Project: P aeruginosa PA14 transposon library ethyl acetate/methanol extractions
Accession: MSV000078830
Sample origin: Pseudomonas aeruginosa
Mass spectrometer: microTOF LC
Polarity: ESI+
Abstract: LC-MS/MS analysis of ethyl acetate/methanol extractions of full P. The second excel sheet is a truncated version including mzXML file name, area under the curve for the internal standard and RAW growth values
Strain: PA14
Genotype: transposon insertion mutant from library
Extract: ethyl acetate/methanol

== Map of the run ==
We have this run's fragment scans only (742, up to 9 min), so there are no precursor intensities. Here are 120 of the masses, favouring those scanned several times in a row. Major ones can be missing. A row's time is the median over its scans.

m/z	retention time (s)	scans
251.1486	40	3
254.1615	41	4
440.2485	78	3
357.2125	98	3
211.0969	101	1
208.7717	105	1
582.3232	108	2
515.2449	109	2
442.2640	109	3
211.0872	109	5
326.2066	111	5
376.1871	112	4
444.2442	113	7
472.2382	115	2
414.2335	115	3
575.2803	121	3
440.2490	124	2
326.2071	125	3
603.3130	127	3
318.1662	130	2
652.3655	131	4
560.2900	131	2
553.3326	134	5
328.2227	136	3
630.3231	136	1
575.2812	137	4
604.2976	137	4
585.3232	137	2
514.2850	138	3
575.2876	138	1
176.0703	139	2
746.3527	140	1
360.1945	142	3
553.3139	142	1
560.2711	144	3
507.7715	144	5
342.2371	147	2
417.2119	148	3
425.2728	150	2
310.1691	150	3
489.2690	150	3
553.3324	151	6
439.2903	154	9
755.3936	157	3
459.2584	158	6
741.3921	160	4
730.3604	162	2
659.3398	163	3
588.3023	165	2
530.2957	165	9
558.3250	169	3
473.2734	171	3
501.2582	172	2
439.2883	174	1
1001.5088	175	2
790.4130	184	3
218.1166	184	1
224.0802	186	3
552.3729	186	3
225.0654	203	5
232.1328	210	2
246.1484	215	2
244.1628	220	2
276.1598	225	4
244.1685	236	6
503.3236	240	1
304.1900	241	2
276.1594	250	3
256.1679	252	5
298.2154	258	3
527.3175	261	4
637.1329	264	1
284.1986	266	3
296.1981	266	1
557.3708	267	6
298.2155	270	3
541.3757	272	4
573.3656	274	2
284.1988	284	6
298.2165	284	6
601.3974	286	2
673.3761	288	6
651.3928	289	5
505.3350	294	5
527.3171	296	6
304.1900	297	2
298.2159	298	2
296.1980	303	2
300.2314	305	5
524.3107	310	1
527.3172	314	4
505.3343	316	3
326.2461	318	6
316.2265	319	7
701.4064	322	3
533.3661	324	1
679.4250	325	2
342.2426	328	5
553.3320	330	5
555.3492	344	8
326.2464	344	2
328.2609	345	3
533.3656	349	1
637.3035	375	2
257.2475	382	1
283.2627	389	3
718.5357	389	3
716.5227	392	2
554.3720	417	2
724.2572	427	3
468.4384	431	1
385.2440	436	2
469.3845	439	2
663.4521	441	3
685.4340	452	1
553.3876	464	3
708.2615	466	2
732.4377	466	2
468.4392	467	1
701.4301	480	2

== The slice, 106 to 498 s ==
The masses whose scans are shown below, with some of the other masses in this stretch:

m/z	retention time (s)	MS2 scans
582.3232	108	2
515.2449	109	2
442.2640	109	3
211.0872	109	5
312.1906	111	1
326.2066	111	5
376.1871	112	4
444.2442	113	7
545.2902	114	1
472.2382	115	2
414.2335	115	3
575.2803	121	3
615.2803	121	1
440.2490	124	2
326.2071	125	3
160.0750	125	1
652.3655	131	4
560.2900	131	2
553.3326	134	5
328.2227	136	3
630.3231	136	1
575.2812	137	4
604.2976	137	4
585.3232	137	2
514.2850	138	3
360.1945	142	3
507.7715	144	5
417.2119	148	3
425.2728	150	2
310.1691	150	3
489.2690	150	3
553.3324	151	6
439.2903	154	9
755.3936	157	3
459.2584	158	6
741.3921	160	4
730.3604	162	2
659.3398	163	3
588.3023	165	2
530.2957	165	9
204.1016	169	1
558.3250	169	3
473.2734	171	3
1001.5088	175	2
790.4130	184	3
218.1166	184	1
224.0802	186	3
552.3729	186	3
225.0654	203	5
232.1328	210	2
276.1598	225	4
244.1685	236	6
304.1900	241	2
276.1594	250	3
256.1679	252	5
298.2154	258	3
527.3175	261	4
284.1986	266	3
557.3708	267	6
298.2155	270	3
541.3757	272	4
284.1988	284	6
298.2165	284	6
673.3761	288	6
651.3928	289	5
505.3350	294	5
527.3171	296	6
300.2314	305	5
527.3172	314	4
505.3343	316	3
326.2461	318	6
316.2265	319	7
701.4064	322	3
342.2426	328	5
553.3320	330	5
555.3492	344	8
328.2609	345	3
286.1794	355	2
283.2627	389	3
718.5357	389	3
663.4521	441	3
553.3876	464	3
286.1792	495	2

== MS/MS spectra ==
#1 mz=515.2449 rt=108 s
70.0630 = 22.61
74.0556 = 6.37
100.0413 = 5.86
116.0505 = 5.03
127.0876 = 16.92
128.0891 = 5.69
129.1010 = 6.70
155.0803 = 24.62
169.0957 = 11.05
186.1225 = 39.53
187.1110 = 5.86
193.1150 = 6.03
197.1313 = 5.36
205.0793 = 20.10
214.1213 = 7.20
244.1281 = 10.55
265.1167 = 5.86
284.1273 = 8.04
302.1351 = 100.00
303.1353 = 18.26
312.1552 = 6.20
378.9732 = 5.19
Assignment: Likely formula C21H34N6O9 ([M+H]+, ion C21H35N6O9+). Estimated probability 0.94. Class: Carboxylic acids and derivatives.
Ranked candidates for C21H34N6O9 [M+H]+:
  CC(C)C(NC(=O)C(N)CC(N)=O)C(=O)N1CCCC1C(=O)NCC(=O)NC(CCC(=O)O)C(=O)O (in silico) 0.21
  something else 0.79

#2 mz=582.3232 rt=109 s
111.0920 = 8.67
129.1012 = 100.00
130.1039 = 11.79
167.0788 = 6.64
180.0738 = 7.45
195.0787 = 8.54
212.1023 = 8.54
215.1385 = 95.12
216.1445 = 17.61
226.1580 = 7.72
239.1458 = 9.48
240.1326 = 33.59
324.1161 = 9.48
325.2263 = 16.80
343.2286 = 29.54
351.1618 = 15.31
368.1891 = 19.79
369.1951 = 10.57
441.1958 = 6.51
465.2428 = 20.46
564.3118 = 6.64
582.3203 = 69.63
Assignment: Peaks explained: 351.1618 C11H23N6O7+, 226.1580 C16H20N+, 215.1385 C10H19N2O3+, 212.1023 C9H14N3O3+, 129.1012 C6H13N2O+, 111.0920 C6H11N2+. Likely formula C26H43N7O8 ([M+H]+, ion C26H44N7O8+). Estimated probability 0.94.
Ranked candidates for C26H43N7O8 [M+H]+:
  CC(C)C(NC(=O)C1CCCN1C(=O)C(CCCCN)NC(=O)C(CCC(N)=O)NC(=O)C1CCC(=O)N1)C(=O)O (in silico) 0.17
  something else 0.83

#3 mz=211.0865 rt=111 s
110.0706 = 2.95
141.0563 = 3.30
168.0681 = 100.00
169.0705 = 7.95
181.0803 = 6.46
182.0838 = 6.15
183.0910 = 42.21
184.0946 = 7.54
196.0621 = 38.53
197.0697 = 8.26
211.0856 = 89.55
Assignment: [M+H]+ of C13H10N2O: Pyocyanin, C[n+]1c2ccccc2nc2c([O-])cccc21. Estimated probability 0.90. Class: Diazanaphthalenes.
Ranked candidates for C13H10N2O [M+H]+:
  Pyocyanin, C[n+]1c2ccccc2nc2c([O-])cccc21 0.90
  something else 0.10

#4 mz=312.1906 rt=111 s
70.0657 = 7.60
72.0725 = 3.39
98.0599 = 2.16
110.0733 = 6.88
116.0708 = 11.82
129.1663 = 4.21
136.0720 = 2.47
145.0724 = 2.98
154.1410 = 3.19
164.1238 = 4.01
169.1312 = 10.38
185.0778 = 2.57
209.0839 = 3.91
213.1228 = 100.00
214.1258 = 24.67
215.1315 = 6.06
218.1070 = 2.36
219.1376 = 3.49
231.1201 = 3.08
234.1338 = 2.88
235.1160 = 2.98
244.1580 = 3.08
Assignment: [M+H]+ of C15H25N3O4: Val-pro-pro, CC(C)C(N)C(=O)N1CCCC1C(=O)N1CCCC1C(=O)O, or an isomer much like it. Estimated probability 0.94.

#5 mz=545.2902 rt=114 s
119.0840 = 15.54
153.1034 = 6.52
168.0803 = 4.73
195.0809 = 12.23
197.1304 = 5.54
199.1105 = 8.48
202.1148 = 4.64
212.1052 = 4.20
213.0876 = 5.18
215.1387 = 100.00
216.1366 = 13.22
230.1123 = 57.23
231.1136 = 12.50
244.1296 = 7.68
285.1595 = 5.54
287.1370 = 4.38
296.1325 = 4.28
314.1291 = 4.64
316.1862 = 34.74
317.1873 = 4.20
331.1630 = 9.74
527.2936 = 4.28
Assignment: Likely formula C23H40N6O9 ([M+H]+, ion C23H41N6O9+). Estimated probability 0.96. Class: Carboxylic acids and derivatives.
Ranked candidates for C23H40N6O9 [M+H]+:
  CC(C)C(NC(=O)C1CCCN1C(=O)C(NC(=O)C(CCC(N)=O)NC(=O)C(N)C(C)O)C(C)O)C(=O)O (in silico) 0.22
  something else 0.78

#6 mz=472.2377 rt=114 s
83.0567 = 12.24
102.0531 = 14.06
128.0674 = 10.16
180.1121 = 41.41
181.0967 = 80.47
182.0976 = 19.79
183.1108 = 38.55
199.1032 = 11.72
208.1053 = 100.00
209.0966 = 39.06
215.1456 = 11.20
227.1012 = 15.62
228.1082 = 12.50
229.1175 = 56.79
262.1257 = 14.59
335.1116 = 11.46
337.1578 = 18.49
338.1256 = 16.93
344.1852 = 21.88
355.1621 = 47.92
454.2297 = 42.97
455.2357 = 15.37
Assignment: Likely formula C20H33N5O8 ([M+H]+, ion C20H34N5O8+). Estimated probability 0.94.
Ranked candidates for C20H33N5O8 [M+H]+:
  CC(C)C(NC(=O)C(CCC(=O)O)NC(=O)C1CCCN1C(=O)C(N)CCC(N)=O)C(=O)O (in silico) 0.12
  something else 0.88

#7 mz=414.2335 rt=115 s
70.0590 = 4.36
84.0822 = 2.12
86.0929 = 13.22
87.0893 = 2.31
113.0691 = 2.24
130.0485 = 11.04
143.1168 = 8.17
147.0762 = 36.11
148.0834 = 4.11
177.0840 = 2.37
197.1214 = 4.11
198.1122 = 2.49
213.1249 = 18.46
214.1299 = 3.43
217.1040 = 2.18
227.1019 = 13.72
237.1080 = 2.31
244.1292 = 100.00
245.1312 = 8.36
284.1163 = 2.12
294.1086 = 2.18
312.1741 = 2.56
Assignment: Fragment formulas: 244.1292 C10H18N3O4+, 227.1019 C10H15N2O4+, 147.0762 C5H11N2O3+, 143.1168 C7H15N2O+. Likely formula C18H31N5O6 ([M+H]+, ion C18H32N5O6+). Estimated probability 0.95. Class: Polypeptides.
Ranked candidates for C18H31N5O6 [M+H]+:
  CCC(C)C(NC(=O)CN)C(=O)N1CCCC1C(=O)NC(CCC(N)=O)C(=O)O (in silico) 0.11
  CC(C)CC(NC(=O)CN)C(=O)N1CCCC1C(=O)NC(CCC(N)=O)C(=O)O (in silico) 0.05
  something else 0.84

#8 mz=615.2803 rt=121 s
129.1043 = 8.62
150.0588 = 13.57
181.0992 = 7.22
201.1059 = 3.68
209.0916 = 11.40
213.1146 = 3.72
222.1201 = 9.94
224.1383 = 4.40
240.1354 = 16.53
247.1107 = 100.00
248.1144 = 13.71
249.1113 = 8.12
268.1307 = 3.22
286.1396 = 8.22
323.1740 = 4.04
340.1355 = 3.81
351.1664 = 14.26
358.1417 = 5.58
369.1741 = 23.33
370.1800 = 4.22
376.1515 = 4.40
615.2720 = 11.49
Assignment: Likely formula C26H42N6O9S ([M+H]+, ion C26H43N6O9S+). Estimated probability 0.92. Class: Polypeptides.
Ranked candidates for C26H42N6O9S [M+H]+:
  CSCCC(NC(=O)C1CCCN1C(=O)C(CCC(=O)O)NC(=O)C(CCCCN)NC(=O)C1CCC(=O)N1)C(=O)O (in silico) 0.21
  something else 0.79

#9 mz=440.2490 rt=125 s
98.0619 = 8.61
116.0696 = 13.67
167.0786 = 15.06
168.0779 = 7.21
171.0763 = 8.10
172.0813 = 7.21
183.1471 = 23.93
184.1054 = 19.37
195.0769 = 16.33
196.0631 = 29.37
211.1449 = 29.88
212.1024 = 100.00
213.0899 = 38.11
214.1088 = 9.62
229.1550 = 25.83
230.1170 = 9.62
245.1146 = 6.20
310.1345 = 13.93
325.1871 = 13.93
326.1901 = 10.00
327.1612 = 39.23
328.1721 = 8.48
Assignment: Peaks explained: 213.0899 C14H13O2+, 212.1024 C9H14N3O3+, 211.1449 C11H19N2O2+. Likely formula C20H33N5O6 ([M+H]+, ion C20H34N5O6+). Estimated probability 0.95.
Ranked candidates for C20H33N5O6 [M+H]+:
  CC(C)CC(N)C(=O)N1CCCC1C(=O)NC(CC(N)=O)C(=O)N1CCCC1C(=O)O (in silico) 0.06
  CCC(C)C(N)C(=O)N1CCCC1C(=O)NC(CC(N)=O)C(=O)N1CCCC1C(=O)O (in silico) 0.04
  something else 0.90

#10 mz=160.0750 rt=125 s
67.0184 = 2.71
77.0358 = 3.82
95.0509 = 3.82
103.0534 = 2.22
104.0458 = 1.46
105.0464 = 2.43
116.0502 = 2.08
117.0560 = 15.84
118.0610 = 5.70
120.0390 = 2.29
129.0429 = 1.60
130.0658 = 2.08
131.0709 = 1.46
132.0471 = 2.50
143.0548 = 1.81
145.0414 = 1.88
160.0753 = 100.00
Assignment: Assigned ions: 103.0534 C8H7+, 95.0509 C6H7O+, 67.0184 C4H3O+. Likely formula C10H9NO ([M+H]+, ion C10H10NO+). Estimated probability 0.90.
Ranked candidates for C10H9NO [M+H]+:
  Hydroxymethylquinoline, Cc1cc(O)c2ccccc2n1 0.23
  1-methyl-2-quinolinone, Cn1c(=O)ccc2ccccc21 0.06
  2-methyl-1,4-benzoxazepine, CC1=CN=Cc2ccccc2O1 0.03
  something else 0.68

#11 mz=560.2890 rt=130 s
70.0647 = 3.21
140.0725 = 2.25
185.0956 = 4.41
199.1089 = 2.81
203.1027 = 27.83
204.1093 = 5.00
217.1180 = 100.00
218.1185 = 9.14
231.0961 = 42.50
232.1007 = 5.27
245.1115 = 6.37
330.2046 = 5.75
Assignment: Fragment formulas: 217.1180 C9H17N2O4+, 204.1093 C6H14N5O3+, 203.1027 C8H15N2O4+, 185.0956 C13H13O+. Likely formula C24H41N5O10 ([M+H]+, ion C24H42N5O10+). Estimated probability 0.94.
Ranked candidates for C24H41N5O10 [M+H]+:
  CCC(C)C(NC(=O)C(CCC(=O)O)NC(=O)C(N)C(C)O)C(=O)N1CCCC1C(=O)NC(C(=O)O)C(C)O (in silico) 0.10
  CC(C)CC(NC(=O)C(CCC(=O)O)NC(=O)C(N)C(C)O)C(=O)N1CCCC1C(=O)NC(C(=O)O)C(C)O (in silico) 0.05
  something else 0.85

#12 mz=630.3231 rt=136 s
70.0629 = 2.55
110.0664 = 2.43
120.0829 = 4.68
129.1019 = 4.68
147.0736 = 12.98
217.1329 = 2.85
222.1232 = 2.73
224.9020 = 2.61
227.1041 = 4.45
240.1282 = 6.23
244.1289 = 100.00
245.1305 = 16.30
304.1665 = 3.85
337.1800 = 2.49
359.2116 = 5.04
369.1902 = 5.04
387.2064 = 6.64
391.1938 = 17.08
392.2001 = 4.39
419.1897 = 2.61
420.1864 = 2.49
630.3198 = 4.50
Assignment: Likely formula C30H43N7O8 ([M+H]+, ion C30H44N7O8+). Estimated probability 0.95. Class: Polypeptides.
Ranked candidates for C30H43N7O8 [M+H]+:
  NCCCCC(NC(=O)C1CCC(=O)N1)C(=O)NC(Cc1ccccc1)C(=O)N1CCCC1C(=O)NC(CCC(N)=O)C(=O)O (in silico) 0.23
  something else 0.77

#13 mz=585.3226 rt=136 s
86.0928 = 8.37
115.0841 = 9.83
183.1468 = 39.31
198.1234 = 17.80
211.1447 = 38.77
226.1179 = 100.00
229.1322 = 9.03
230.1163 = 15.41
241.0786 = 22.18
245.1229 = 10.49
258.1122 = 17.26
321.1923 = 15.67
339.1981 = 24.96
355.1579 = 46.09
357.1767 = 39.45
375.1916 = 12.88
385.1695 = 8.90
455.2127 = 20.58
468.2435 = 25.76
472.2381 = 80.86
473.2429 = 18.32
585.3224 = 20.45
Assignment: Assigned ions: 472.2381 C20H34N5O8+, 226.1179 C10H16N3O3+, 211.1447 C11H19N2O2+. Likely formula C26H44N6O9 ([M+H]+, ion C26H45N6O9+). Estimated probability 0.96.
Ranked candidates for C26H44N6O9 [M+H]+:
  CC(C)CC(N)C(=O)N1CCCC1C(=O)NC(CCC(N)=O)C(=O)NC(CCC(=O)O)C(=O)NC(C(=O)O)C(C)C (in silico) 0.11
  CCC(C)C(N)C(=O)N1CCCC1C(=O)NC(CCC(N)=O)C(=O)NC(CCC(=O)O)C(=O)NC(C(=O)O)C(C)C (in silico) 0.06
  something else 0.83

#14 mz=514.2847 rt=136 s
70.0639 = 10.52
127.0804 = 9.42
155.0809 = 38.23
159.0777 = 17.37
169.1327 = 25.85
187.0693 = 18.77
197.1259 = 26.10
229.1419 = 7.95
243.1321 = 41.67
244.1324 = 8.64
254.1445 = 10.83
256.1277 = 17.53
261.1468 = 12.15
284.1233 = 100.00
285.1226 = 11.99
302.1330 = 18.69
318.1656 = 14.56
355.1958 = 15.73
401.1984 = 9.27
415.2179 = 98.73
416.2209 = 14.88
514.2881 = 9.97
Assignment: Likely formula C23H39N5O8 ([M+H]+, ion C23H40N5O8+). Estimated probability 0.95.
Ranked candidates for C23H39N5O8 [M+H]+:
  CC(C)CC(NC(=O)C(CCC(=O)O)NC(=O)CNC(=O)C1CCCN1C(=O)C(N)C(C)C)C(=O)O (in silico) 0.07
  CCC(C)C(NC(=O)C(CCC(=O)O)NC(=O)CNC(=O)C1CCCN1C(=O)C(N)C(C)C)C(=O)O (in silico) 0.04
  something else 0.89

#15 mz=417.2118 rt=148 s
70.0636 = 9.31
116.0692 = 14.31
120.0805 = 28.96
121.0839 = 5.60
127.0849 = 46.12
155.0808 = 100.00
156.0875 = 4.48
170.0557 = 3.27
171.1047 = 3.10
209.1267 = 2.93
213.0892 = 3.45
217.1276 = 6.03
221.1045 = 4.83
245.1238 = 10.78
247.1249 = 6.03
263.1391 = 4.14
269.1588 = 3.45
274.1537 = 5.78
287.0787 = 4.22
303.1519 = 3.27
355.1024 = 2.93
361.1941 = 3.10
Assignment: Fragments: 245.1238 C9H17N4O4+, 155.0808 C7H11N2O2+, 127.0849 C6H11N2O+, 120.0805 C8H10N+. Likely formula C21H28N4O5 ([M+H]+, ion C21H29N4O5+). Estimated probability 0.94. Class: Polypeptides.
Ranked candidates for C21H28N4O5 [M+H]+:
  NCC(=O)N1CCCC1C(=O)NC(Cc1ccccc1)C(=O)N1CCCC1C(=O)O (in silico) 0.18
  something else 0.82

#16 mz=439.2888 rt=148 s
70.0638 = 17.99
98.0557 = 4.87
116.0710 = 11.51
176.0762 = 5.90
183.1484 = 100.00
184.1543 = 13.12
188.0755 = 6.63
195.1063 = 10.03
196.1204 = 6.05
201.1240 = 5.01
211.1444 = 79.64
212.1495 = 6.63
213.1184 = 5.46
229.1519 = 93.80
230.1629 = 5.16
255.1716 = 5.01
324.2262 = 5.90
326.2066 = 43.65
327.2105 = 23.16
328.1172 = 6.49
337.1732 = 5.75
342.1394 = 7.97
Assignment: Fragments: 326.2066 C16H28N3O4+, 229.1519 C11H21N2O3+, 211.1444 C11H19N2O2+, 183.1484 C10H19N2O+. Likely formula C22H38N4O5 ([M+H]+, ion C22H39N4O5+). Estimated probability 0.94.
Ranked candidates for C22H38N4O5 [M+H]+:
  CC(C)CC(N)C(=O)N1CCCC1C(=O)N1CCCC1C(=O)NC(CC(C)C)C(=O)O 0.09
  CCC(C)C(N)C(=O)N1CCCC1C(=O)N1CCCC1C(=O)NC(CC(C)C)C(=O)O (in silico) 0.07
  CCC(C)C(NC(=O)C1CCCN1C(=O)C1CCCN1C(=O)C(N)CC(C)C)C(=O)O (in silico) 0.04
  CCC(C)C(N)C(=O)N1CCCC1C(=O)N1CCCC1C(=O)NC(C(=O)O)C(C)CC (in silico) 0.04
  something else 0.76

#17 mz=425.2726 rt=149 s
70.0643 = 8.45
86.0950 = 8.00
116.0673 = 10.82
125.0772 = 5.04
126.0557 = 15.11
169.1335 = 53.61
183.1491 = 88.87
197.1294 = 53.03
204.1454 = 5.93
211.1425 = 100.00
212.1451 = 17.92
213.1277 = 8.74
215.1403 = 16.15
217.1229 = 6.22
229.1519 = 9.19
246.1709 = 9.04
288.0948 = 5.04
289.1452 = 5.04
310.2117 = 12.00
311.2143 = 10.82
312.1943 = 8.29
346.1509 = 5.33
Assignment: Fragments: 215.1403 C10H19N2O3+, 197.1294 C10H17N2O2+, 183.1491 C10H19N2O+, 169.1335 C9H17N2O+. Likely formula C21H36N4O5 ([M+H]+, ion C21H37N4O5+). Estimated probability 0.95.
Ranked candidates for C21H36N4O5 [M+H]+:
  CC(C)CC(N)C(=O)N1CCCC1C(=O)NC(C(=O)N1CCCC1C(=O)O)C(C)C (in silico) 0.14
  CCC(C)C(N)C(=O)N1CCCC1C(=O)NC(C(=O)N1CCCC1C(=O)O)C(C)C (in silico) 0.04
  something else 0.82

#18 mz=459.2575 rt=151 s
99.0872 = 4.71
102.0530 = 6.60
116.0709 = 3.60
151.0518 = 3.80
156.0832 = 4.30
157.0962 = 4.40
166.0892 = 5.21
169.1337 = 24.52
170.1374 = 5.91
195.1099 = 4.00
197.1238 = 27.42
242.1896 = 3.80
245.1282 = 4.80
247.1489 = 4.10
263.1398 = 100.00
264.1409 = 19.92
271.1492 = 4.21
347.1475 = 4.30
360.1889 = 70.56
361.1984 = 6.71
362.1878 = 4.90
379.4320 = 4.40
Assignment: Likely formula C24H34N4O5 ([M+H]+, ion C24H35N4O5+). Estimated probability 0.94. Class: Polypeptides.
Ranked candidates for C24H34N4O5 [M+H]+:
  CC(C)C(N)C(=O)N1CCCC1C(=O)N1CCCC1C(=O)NC(Cc1ccccc1)C(=O)O (in silico) 0.23
  something else 0.77

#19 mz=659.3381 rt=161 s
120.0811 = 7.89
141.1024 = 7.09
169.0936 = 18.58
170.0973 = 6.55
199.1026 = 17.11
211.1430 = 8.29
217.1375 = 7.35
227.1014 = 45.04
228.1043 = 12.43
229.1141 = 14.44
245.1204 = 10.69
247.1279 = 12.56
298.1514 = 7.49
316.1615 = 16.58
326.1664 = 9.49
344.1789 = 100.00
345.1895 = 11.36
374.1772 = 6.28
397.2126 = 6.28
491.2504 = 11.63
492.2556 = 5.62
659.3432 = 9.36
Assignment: Assigned ions: 229.1141 C5H17N4O6+, 199.1026 C4H15N4O5+. Likely formula C32H46N6O9 ([M+H]+, ion C32H47N6O9+). Estimated probability 0.95. Class: Carboxylic acids and derivatives.
Ranked candidates for C32H46N6O9 [M+H]+:
  CC(N)C(=O)N1CCCC1C(=O)NC(Cc1ccccc1)C(=O)N1CCCC1C(=O)NC(CCC(=O)O)C(=O)NC(C(=O)O)C(C)C (in silico) 0.23
  something else 0.77

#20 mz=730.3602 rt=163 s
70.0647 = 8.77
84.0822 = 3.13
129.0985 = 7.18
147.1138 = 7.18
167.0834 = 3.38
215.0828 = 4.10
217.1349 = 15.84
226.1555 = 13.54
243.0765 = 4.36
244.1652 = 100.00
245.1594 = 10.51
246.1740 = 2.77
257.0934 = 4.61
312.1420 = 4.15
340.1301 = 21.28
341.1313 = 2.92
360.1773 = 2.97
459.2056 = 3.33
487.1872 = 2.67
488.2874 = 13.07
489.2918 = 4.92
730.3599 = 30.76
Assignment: Likely formula C35H51N7O8S ([M+H]+, ion C35H52N7O8S+). Estimated probability 0.97. Class: Polypeptides.
Ranked candidates for C35H51N7O8S [M+H]+:
  CSCCC(NC(=O)C1CCC(=O)N1)C(=O)N1CCCC1C(=O)NC(Cc1ccccc1)C(=O)N1CCCC1C(=O)NC(CCCCN)C(=O)O (in silico) 0.22
  something else 0.78

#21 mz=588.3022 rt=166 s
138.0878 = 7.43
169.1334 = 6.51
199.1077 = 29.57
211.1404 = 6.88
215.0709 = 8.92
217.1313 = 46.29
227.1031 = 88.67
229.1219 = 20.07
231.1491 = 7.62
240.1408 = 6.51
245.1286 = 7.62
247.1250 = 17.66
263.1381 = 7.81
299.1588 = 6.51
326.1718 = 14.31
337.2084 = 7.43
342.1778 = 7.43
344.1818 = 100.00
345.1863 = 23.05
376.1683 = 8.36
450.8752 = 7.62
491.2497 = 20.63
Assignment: Likely formula C29H41N5O8 ([M+H]+, ion C29H42N5O8+). Estimated probability 0.93. Class: Polypeptides.
Ranked candidates for C29H41N5O8 [M+H]+:
  CC(C)C(NC(=O)C(CCC(=O)O)NC(=O)C1CCCN1C(=O)C(Cc1ccccc1)NC(=O)C1CCCN1)C(=O)O (in silico) 0.18
  CC(C)C(NC(=O)C(CCC(=O)O)NC(=O)C1CCCN1C(=O)C1CCCN1C(=O)C(N)Cc1ccccc1)C(=O)O (in silico) 0.03
  something else 0.79

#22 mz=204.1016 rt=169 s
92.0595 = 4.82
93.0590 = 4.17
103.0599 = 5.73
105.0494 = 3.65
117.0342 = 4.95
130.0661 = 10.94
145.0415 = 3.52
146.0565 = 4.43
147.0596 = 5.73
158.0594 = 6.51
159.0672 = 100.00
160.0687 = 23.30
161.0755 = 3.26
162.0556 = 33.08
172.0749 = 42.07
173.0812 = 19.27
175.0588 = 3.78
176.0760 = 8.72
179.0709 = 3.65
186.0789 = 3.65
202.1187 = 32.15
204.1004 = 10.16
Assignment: Likely formula C12H13NO2 ([M+H]+, ion C12H14NO2+). Estimated probability 0.96. Class: Quinolines and derivatives.
Ranked candidates for C12H13NO2 [M+H]+:
  1-hydroxy-2-propylquinolin-4-one, CCCc1cc(=O)c2ccccc2n1O 0.51
  something else 0.49

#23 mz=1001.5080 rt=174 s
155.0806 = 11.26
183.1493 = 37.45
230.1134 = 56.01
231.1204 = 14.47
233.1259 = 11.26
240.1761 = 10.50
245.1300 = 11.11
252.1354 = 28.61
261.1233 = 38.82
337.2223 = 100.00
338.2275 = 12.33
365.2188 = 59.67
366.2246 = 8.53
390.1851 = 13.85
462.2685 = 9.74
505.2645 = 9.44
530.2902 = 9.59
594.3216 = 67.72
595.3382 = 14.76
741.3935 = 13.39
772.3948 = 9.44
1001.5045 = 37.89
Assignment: Likely formula C50H68N10O12 ([M+H]+, ion C50H69N10O12+). Estimated probability 0.96.
Ranked candidates for C50H68N10O12 [M+H]+:
  CCC(C)C(NC(=O)C1CCCN1C(=O)CNC(=O)C1CCCN1C(=O)C(Cc1ccccc1)NC(=O)C1CCCN1C(=O)C(N)Cc1ccc(O)cc1)C(=O)N1CCCC1C(=O)NC(CC(N)=O)C(=O)O 0.48
  something else 0.52

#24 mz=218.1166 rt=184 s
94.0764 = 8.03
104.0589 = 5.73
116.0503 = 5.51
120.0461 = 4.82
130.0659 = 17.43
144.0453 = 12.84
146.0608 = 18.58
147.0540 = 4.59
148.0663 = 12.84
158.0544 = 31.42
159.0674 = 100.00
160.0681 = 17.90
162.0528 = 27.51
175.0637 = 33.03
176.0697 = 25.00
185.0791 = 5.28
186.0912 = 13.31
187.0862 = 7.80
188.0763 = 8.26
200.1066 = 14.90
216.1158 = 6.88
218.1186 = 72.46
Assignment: Likely formula C13H15NO2 ([M+H]+, ion C13H16NO2+). Estimated probability 0.94. Class: Quinolines and derivatives.
Ranked candidates for C13H15NO2 [M+H]+:
  2-butyl-1-hydroxyquinolin-4-one, CCCCc1cc(=O)c2ccccc2n1O 0.15
  CC(C)Cc1cc(=O)c2ccccc2n1O (in silico) 0.06
  something else 0.79

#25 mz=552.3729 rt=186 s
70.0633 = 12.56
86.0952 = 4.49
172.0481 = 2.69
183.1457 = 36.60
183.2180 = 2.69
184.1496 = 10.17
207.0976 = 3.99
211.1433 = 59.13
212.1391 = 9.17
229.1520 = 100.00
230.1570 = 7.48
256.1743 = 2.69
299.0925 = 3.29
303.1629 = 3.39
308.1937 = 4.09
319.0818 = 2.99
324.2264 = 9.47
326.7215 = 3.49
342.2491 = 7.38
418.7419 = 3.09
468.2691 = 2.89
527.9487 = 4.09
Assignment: Fragment formulas: 229.1520 C11H21N2O3+, 212.1391 C10H18N3O2+, 211.1433 C11H19N2O2+, 70.0633 C4H8N+. Likely formula C28H49N5O6 ([M+H]+, ion C28H50N5O6+). Estimated probability 0.92.
Ranked candidates for C28H49N5O6 [M+H]+:
  CC(C)CC(N)C(=O)N1CCCC1C(=O)NC(CC(C)C)C(=O)N1CCCC1C(=O)NC(CC(C)C)C(=O)O 0.33
  CCC(C)C(N)C(=O)N1CCCC1C(=O)NC(C(=O)N1CCCC1C(=O)NC(C(=O)O)C(C)CC)C(C)CC (in silico) 0.10
  something else 0.57

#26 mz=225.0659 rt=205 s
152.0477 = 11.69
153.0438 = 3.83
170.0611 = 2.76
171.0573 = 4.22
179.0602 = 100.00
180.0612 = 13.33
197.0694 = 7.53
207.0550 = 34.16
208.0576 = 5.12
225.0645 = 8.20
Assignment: Assigned product ions: 207.0550 C13H7N2O+, 179.0602 C12H7N2+, 152.0477 C11H6N+. [M+H]+ of C13H8N2O2: phenazine-1-carboxylic acid, O=C(O)c1cccc2nc3ccccc3nc12. Estimated probability 1.00. Class: Diazanaphthalenes.
Ranked candidates for C13H8N2O2 [M+H]+:
  phenazine-1-carboxylic acid, O=C(O)c1cccc2nc3ccccc3nc12 1.00
  something else 0.00

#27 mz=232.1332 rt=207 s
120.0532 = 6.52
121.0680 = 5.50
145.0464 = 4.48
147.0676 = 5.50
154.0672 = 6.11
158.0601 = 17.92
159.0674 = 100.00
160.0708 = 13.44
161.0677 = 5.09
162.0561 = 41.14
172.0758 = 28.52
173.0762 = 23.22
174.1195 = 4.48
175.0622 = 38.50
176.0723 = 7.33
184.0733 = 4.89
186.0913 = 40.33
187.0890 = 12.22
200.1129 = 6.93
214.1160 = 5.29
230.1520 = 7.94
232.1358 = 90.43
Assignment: Likely formula C14H17NO2 ([M+H]+, ion C14H18NO2+). Estimated probability 0.97. Class: Quinolines and derivatives.
Ranked candidates for C14H17NO2 [M+H]+:
  1-hydroxy-2-pentylquinolin-4-one, CCCCCc1cc(=O)c2ccccc2n1O 0.50
  something else 0.50

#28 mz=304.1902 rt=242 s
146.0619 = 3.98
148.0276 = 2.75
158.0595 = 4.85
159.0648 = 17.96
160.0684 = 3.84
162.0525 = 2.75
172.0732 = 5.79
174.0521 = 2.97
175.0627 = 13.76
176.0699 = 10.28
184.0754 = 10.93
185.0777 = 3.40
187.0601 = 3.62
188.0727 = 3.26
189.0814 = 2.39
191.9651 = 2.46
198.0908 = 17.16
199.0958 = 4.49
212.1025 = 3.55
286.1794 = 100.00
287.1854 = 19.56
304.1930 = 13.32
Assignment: Peaks explained: 286.1794 C18H24NO2+, 176.0699 C10H10NO2+. Composition C18H26NO3+; not identified further. Estimated probability 1.00. Class: Quinolines and derivatives.

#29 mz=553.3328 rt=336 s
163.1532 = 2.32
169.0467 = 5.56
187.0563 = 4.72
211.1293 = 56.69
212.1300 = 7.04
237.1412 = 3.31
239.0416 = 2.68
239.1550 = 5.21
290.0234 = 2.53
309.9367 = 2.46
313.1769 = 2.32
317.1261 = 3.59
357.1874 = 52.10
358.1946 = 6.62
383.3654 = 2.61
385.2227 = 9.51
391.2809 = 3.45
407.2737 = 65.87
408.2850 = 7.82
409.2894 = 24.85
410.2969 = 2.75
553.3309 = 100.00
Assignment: Fragments: 409.2894 C22H42NaO5+, 407.2737 C22H40NaO5+, 211.1293 C10H20NaO3+. Likely formula C28H50O9 ([M+Na]+, ion C28H50NaO9+). Estimated probability 0.95. Class: Fatty Acyls.
Ranked candidates for C28H50O9 [M+Na]+:
  CCCCCCC=CCC(CC(=O)OC(CCCCCCC)CC(=O)O)OC1OC(C)C(O)C(O)C1O 0.12
  CCCCCCCC=CC(CC(=O)O)OC(=O)CC(CCCCCCC)OC1OC(C)C(O)C(O)C1O (in silico) 0.11
  something else 0.77

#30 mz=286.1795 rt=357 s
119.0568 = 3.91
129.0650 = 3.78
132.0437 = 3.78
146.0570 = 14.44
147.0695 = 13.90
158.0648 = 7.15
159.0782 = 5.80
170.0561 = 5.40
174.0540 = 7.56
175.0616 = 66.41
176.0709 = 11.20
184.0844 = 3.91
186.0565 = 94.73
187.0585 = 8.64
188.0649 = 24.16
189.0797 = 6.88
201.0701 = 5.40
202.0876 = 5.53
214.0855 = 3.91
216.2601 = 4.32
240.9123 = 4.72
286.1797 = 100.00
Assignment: Assigned product ions: 186.0565 C11H8NO2+, 176.0709 C10H10NO2+. Likely formula C18H23NO2 ([M+H]+, ion C18H24NO2+). Estimated probability 0.93.

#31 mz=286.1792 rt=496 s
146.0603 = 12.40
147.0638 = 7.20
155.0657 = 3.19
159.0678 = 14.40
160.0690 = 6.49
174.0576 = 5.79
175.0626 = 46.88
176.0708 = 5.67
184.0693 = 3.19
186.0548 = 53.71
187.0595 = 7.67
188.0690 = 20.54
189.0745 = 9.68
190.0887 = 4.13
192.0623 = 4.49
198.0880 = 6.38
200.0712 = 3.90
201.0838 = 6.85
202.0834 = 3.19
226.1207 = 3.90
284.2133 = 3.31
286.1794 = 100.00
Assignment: Likely formula C18H23NO2 ([M+H]+, ion C18H24NO2+). Estimated probability 0.92. Class: Quinolines and derivatives.

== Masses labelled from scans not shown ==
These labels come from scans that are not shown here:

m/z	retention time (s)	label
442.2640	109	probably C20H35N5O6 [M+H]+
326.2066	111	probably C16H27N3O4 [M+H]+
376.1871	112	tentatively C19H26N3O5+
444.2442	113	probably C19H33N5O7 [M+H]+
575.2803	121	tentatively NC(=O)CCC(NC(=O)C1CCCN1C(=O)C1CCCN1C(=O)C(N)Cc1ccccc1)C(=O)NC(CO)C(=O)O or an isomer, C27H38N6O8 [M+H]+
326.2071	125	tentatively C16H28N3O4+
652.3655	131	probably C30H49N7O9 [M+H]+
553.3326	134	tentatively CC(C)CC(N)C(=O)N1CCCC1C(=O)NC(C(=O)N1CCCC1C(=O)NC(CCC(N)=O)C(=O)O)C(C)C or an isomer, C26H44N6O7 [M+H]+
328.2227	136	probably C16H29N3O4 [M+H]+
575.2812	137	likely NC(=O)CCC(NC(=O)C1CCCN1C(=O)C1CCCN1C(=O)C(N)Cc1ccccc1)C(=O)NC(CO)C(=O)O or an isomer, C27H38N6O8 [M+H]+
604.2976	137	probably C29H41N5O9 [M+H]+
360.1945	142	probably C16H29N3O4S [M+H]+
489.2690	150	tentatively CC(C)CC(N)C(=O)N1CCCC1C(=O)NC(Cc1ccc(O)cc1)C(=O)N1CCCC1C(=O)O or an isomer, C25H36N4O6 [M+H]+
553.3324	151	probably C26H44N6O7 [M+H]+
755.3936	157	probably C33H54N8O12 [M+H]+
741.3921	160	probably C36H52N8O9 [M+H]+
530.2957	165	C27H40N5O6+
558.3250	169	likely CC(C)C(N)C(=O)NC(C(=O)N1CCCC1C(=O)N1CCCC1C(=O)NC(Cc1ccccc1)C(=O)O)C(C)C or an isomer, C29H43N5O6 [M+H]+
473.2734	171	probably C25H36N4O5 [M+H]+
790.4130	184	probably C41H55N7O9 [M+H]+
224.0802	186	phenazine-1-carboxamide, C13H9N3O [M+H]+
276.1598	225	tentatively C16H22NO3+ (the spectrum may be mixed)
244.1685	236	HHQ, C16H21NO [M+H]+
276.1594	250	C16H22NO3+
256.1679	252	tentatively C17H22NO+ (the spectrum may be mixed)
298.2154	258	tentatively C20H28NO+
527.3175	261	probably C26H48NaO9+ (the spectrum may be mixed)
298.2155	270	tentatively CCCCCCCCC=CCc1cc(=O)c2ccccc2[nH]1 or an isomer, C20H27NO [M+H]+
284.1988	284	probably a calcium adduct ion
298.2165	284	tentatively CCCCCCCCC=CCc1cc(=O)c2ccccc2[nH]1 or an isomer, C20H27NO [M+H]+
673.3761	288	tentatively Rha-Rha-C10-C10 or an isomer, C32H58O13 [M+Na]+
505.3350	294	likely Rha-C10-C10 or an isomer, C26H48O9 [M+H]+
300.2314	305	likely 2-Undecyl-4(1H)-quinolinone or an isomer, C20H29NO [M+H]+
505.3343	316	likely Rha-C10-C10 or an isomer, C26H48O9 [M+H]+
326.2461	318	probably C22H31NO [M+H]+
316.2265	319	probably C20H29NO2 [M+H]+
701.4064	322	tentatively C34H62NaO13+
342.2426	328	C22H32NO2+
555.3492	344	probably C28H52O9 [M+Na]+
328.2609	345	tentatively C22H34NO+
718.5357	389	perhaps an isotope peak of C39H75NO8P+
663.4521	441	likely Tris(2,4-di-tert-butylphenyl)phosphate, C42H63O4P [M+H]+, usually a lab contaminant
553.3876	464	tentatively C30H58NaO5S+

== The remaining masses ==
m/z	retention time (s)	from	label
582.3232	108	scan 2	probably C26H43N7O8 [M+H]+
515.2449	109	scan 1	probably C21H34N6O9 [M+H]+
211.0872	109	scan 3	Pyocyanin, C13H10N2O [M+H]+
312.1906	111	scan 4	Val-pro-pro or an isomer, C15H25N3O4 [M+H]+
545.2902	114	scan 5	probably C23H40N6O9 [M+H]+
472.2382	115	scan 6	probably C20H33N5O8 [M+H]+
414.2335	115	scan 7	probably C18H31N5O6 [M+H]+
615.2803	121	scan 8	probably C26H42N6O9S [M+H]+
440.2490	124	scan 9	probably C20H33N5O6 [M+H]+
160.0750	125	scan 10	probably C10H9NO [M+H]+
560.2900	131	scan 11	probably C24H41N5O10 [M+H]+
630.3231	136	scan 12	probably C30H43N7O8 [M+H]+
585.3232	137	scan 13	probably C26H44N6O9 [M+H]+
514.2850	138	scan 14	probably C23H39N5O8 [M+H]+
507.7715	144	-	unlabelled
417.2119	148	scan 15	probably C21H28N4O5 [M+H]+
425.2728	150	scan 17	probably C21H36N4O5 [M+H]+
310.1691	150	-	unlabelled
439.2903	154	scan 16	probably C22H38N4O5 [M+H]+
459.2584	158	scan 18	probably C24H34N4O5 [M+H]+
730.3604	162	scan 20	probably C35H51N7O8S [M+H]+
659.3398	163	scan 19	probably C32H46N6O9 [M+H]+
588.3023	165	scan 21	probably C29H41N5O8 [M+H]+
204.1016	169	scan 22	probably C12H13NO2 [M+H]+
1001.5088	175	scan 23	probably C50H68N10O12 [M+H]+
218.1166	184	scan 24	probably C13H15NO2 [M+H]+
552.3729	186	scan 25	probably C28H49N5O6 [M+H]+
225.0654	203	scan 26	phenazine-1-carboxylic acid, C13H8N2O2 [M+H]+
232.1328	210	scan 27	probably C14H17NO2 [M+H]+
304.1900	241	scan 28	C18H26NO3+
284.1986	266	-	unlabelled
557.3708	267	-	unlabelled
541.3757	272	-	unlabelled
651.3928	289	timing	probably [M+H]+ of the molecule that gives 673.3761 (tentatively Rha-Rha-C10-C10 or an isomer)
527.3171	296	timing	probably [M+Na]+ of the molecule that gives 505.3350 (likely Rha-C10-C10 or an isomer)
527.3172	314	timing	probably [M+Na]+ of the molecule that gives 505.3343 (likely Rha-C10-C10 or an isomer)
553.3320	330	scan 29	probably C28H50O9 [M+Na]+
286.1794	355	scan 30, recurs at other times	probably C18H23NO2 [M+H]+ (perhaps background, or a peak's tail)
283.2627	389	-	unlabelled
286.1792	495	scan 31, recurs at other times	probably C18H23NO2 [M+H]+ (perhaps background, or a peak's tail)

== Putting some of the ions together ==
- At 288 s, 2 masses probably come from one molecule, tentatively Rha-Rha-C10-C10 or an isomer (C32H58O13): 673.3761 [M+Na]+ and 651.3928 [M+H]+.
- At 294 s, 2 masses probably come from one molecule, likely Rha-C10-C10 or an isomer (C26H48O9): 505.3350 [M+H]+ and 527.3171 [M+Na]+.
- At 316 s, 2 masses probably come from one molecule, likely Rha-C10-C10 or an isomer (C26H48O9): 505.3343 [M+H]+ and 527.3172 [M+Na]+.